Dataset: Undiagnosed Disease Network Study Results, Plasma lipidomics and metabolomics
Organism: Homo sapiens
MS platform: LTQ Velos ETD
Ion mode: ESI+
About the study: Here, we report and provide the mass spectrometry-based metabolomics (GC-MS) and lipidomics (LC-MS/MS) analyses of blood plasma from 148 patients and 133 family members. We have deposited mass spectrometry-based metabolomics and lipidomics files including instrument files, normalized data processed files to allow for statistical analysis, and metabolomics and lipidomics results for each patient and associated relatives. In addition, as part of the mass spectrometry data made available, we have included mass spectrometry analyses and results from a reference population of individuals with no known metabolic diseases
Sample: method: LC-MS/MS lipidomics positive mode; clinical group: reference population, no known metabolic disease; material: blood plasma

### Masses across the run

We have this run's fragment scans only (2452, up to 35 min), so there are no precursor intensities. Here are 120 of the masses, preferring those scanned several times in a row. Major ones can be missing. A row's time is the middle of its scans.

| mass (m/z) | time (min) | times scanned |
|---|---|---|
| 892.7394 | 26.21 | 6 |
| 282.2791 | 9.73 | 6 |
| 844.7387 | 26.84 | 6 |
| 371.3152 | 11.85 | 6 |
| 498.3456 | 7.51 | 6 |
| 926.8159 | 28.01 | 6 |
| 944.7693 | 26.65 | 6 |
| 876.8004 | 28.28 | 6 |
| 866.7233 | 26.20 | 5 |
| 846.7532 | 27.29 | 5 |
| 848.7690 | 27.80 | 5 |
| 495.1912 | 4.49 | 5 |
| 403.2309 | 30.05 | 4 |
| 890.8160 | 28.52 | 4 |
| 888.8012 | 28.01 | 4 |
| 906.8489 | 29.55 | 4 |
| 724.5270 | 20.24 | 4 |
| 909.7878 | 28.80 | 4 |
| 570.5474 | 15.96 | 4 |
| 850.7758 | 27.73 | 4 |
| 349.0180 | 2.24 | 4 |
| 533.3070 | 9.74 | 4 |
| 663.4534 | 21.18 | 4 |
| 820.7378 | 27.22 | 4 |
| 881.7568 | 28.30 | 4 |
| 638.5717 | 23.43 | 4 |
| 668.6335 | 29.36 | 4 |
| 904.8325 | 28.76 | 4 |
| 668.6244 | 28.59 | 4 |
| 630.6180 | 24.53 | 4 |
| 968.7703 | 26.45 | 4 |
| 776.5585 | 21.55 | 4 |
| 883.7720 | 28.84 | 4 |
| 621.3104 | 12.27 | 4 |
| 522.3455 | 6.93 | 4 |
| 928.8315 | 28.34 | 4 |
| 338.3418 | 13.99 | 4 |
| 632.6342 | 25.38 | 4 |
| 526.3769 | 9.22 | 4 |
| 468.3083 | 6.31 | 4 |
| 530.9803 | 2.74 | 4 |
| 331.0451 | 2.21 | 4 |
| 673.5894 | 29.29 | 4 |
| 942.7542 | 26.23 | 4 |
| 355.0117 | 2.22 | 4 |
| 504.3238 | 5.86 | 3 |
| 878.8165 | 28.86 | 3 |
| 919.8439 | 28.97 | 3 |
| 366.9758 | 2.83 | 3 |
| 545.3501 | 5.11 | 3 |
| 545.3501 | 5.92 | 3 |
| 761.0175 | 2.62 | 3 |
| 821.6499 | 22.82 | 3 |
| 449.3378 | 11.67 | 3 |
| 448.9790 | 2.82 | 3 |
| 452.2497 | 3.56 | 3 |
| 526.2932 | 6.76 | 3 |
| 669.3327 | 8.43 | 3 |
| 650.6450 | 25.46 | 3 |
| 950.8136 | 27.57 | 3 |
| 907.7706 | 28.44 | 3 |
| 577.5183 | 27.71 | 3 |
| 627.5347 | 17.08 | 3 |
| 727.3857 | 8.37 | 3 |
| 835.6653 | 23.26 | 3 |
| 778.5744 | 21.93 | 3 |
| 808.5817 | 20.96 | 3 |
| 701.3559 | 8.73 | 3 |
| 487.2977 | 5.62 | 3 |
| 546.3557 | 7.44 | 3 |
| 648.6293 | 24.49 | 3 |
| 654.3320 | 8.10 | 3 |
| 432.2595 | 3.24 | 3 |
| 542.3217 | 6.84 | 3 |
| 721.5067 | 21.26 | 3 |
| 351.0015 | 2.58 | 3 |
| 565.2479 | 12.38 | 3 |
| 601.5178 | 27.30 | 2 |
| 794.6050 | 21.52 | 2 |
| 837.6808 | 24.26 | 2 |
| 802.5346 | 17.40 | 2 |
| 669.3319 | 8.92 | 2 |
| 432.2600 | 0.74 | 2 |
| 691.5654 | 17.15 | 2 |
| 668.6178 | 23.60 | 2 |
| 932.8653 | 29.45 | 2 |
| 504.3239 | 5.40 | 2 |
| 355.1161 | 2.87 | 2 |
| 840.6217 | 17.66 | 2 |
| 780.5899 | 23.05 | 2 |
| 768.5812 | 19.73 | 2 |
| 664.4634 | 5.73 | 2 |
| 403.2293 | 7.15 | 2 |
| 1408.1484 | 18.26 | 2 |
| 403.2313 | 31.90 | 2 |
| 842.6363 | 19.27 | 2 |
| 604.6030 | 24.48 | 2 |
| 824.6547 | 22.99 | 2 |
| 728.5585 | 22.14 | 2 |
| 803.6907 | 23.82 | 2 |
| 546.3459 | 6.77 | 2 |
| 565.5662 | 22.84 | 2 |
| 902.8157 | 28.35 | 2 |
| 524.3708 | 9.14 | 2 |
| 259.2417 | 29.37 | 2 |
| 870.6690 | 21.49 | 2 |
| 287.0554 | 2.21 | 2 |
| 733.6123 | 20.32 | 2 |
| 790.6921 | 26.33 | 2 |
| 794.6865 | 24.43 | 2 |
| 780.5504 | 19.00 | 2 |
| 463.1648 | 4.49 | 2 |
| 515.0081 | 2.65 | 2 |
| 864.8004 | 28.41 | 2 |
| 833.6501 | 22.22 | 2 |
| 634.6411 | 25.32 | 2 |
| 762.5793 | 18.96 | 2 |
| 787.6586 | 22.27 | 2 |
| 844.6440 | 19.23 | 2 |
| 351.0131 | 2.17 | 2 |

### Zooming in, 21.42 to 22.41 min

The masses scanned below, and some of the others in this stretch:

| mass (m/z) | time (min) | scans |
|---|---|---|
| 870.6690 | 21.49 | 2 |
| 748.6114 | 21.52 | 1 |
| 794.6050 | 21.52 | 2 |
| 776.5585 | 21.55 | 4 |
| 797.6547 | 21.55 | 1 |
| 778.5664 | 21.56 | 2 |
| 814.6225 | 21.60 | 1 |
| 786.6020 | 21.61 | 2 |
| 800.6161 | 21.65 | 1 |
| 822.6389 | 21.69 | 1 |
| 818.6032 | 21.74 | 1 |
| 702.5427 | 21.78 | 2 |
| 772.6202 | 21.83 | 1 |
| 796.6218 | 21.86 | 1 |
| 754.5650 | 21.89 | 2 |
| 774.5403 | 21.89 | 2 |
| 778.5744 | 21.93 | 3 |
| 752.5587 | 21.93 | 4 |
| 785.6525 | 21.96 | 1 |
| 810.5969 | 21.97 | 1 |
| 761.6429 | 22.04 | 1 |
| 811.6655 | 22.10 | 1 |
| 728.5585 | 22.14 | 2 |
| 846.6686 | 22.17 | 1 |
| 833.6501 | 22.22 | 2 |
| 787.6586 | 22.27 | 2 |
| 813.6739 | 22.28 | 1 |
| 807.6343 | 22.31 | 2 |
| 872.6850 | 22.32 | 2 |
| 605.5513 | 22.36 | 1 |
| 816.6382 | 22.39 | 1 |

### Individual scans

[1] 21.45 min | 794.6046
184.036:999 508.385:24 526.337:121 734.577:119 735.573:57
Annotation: Ion formula probably C46H85NO7P+. A better scan would help confirm this.

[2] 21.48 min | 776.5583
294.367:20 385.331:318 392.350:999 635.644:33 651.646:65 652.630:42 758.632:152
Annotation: Ion formula C45H79NO7P+; adduct and structure open. A better scan would help confirm this.

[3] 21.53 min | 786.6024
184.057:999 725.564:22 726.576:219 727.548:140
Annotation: Ion formula probably C44H85NO8P+.

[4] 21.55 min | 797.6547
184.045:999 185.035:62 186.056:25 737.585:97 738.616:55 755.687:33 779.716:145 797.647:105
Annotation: Probably SM 41:3;O2, C46H89N2O6P, as [M+H]+. A better scan would help confirm this.
Peak formulas, by exact mass:
  797.647 C46H90N2O6P+ (precursor)
  738.616 C44H85NO5P+ (C2H5NO lost)
  737.585 C44H82O6P+ (C2H8N2 lost)

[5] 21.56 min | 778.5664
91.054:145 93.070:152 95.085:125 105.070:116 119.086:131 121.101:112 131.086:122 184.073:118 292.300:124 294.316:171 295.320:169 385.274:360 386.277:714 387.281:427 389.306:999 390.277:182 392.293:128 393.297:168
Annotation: Small ions: 131.086 C10H11+, 121.101 C9H13+, 119.086 C9H11+, 105.070 C8H9+, 95.085 C7H11+, 93.070 C7H9+, 91.054 C7H7+.

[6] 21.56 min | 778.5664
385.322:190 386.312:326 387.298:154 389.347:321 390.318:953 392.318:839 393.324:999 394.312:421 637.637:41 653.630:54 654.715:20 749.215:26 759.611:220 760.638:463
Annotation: Ion formula probably C45H79NO7P+. The selected precursor is its M+2 isotope peak.

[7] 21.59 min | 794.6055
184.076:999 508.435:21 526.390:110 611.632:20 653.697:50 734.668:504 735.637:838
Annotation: Likely formula C46H84NO7P ([M+H]+, ion C46H85NO7P+).

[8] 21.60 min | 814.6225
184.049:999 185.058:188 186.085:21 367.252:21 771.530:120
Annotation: Ion formula probably C46H87NO8P+. The selected precursor is its M+2 isotope peak.

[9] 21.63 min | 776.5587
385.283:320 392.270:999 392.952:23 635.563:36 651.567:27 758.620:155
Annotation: Ion formula probably C45H79NO7P+. A better scan would help confirm this.

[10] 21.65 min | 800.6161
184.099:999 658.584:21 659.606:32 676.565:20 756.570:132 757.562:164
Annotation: Ion formula probably C45H87NO8P+. Much of the strong signal is not assigned to this ion.

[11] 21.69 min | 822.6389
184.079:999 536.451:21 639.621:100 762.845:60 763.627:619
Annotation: Ion formula probably C48H89NO7P+. A better scan would help confirm this. Much of the strong signal is not assigned to this ion.

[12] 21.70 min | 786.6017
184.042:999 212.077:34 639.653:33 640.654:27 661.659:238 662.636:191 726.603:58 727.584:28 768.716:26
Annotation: Ion formula probably C44H85NO8P+. A better scan would help confirm this.

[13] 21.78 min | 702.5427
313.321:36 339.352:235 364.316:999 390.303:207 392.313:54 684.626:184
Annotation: Ion formula probably C39H77NO7P+. A better scan would help confirm this. Much of the strong signal is not assigned to this ion.

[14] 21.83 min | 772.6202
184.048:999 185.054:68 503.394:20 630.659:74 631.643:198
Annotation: Ion formula probably C44H87NO7P+. A better scan would help confirm this.

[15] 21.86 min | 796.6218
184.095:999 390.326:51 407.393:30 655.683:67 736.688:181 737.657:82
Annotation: Ion formula probably C46H87NO7P+. A better scan would help confirm this.

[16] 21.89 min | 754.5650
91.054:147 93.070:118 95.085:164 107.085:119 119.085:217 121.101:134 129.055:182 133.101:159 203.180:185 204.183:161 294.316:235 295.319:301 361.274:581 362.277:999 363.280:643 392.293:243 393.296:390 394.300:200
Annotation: Small ions: 133.101 C10H13+, 129.055 C6H9O3+, 121.101 C9H13+, 119.085 C9H11+, 107.085 C8H11+, 95.085 C7H11+, 93.070 C7H9+, 91.054 C7H7+.

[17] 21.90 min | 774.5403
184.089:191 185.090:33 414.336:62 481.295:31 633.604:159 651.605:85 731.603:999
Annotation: Ion formula C43H78NNaO7P+; adduct and structure open. Another ion of the same compound would help confirm this. Much of the strong signal is not assigned to this ion.

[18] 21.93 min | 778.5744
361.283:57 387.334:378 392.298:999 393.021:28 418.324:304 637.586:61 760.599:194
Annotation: Ion formula probably C45H81NO7P+. A better scan would help confirm this.

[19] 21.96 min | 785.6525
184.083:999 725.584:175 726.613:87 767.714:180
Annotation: Probably SM 40:2;O2, C45H89N2O6P, as [M+H]+. A better scan would help confirm this.
Peak formulas, by exact mass:
  725.584 C43H82O6P+ (C2H8N2 lost)
  184.083 C8H12N2O3+•

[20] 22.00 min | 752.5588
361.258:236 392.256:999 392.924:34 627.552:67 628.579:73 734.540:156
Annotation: Ion formula probably C43H79NO7P+.
Peak formulas, by exact mass:
  392.256 C19H39NO5P+

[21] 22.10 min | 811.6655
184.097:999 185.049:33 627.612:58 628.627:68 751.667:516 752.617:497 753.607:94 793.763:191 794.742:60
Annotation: Probably SM 42:3;O2, C47H91N2O6P, as [M+H]+. A better scan would help confirm this.
Peak formulas, by exact mass:
  752.617 C44H85N2O5P+•
  184.097 C9H14NO3+

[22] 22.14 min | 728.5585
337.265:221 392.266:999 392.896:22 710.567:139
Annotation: Ion formula probably C41H79NO7P+.

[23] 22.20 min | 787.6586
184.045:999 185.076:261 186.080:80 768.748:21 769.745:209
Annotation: Ion formula probably C45H90N2O6P+. The selected precursor is its M+2 isotope peak.

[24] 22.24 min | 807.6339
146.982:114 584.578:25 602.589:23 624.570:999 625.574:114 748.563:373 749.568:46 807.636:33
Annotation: A weak lead: SM 40:2;O2, C45H89N2O6P, [M+Na]+.
Peak formulas, by exact mass:
  807.636 C45H89N2NaO6P+ (precursor)
  748.563 C42H80NNaO6P+ (C3H9N lost)
  146.982 C2H5NaO4P+

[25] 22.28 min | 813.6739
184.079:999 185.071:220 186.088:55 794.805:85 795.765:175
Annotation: Ion formula probably C47H92N2O6P+. The selected precursor is its M+2 isotope peak.

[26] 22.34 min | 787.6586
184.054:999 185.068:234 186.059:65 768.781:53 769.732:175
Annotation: Ion formula probably C45H90N2O6P+. The selected precursor is its M+2 isotope peak.

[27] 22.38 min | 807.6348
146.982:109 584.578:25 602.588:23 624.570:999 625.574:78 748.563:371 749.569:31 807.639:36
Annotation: A weak lead: SM 40:2;O2, C45H89N2O6P, [M+Na]+.
Peak formulas, by exact mass:
  807.639 C45H89N2NaO6P+ (precursor)
  748.563 C42H80NNaO6P+ (C3H9N lost)
  146.982 C2H5NaO4P+

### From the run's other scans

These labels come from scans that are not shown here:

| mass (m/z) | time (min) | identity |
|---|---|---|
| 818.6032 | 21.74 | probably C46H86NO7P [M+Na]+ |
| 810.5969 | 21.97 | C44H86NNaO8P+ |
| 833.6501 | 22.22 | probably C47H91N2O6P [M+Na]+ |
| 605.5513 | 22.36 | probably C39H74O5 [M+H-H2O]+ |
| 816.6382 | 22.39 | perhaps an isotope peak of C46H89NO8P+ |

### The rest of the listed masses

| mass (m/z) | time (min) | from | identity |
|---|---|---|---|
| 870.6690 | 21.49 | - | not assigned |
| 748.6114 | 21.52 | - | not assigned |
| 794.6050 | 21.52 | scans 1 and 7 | probably C46H84NO7P [M+H]+ |
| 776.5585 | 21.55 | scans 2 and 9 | probably C45H79NO7P+ |
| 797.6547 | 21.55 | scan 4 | likely SM 41:3;O2, C46H89N2O6P [M+H]+ |
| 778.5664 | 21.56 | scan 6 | perhaps an isotope peak of C45H79NO7P+ |
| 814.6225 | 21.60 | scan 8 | perhaps an isotope peak of C46H87NO8P+ |
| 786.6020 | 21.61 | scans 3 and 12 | tentatively C44H85NO8P+ |
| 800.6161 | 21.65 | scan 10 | tentatively C45H87NO8P+ (the spectrum may be mixed) |
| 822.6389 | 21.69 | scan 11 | tentatively C48H89NO7P+ (the spectrum may be mixed) |
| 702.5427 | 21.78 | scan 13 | tentatively C39H77NO7P+ (the spectrum may be mixed) |
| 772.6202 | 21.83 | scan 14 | tentatively C44H87NO7P+ |
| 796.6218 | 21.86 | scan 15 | tentatively C46H87NO7P+ |
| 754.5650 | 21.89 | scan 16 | not assigned |
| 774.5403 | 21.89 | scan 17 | probably C43H78NNaO7P+ (the spectrum may be mixed) |
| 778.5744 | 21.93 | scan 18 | tentatively C45H81NO7P+ |
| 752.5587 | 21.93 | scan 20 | tentatively C43H79NO7P+ |
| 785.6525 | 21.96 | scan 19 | likely SM 40:2;O2, C45H89N2O6P [M+H]+ |
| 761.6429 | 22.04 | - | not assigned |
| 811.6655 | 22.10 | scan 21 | likely SM 42:3;O2, C47H91N2O6P [M+H]+ |
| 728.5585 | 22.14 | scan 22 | tentatively C41H79NO7P+ |
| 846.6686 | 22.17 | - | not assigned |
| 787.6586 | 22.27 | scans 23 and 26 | perhaps an isotope peak of C45H90N2O6P+ |
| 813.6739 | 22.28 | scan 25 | perhaps an isotope peak of C47H92N2O6P+ |
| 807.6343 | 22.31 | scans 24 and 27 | tentatively SM 40:2;O2, C45H89N2O6P [M+Na]+ |
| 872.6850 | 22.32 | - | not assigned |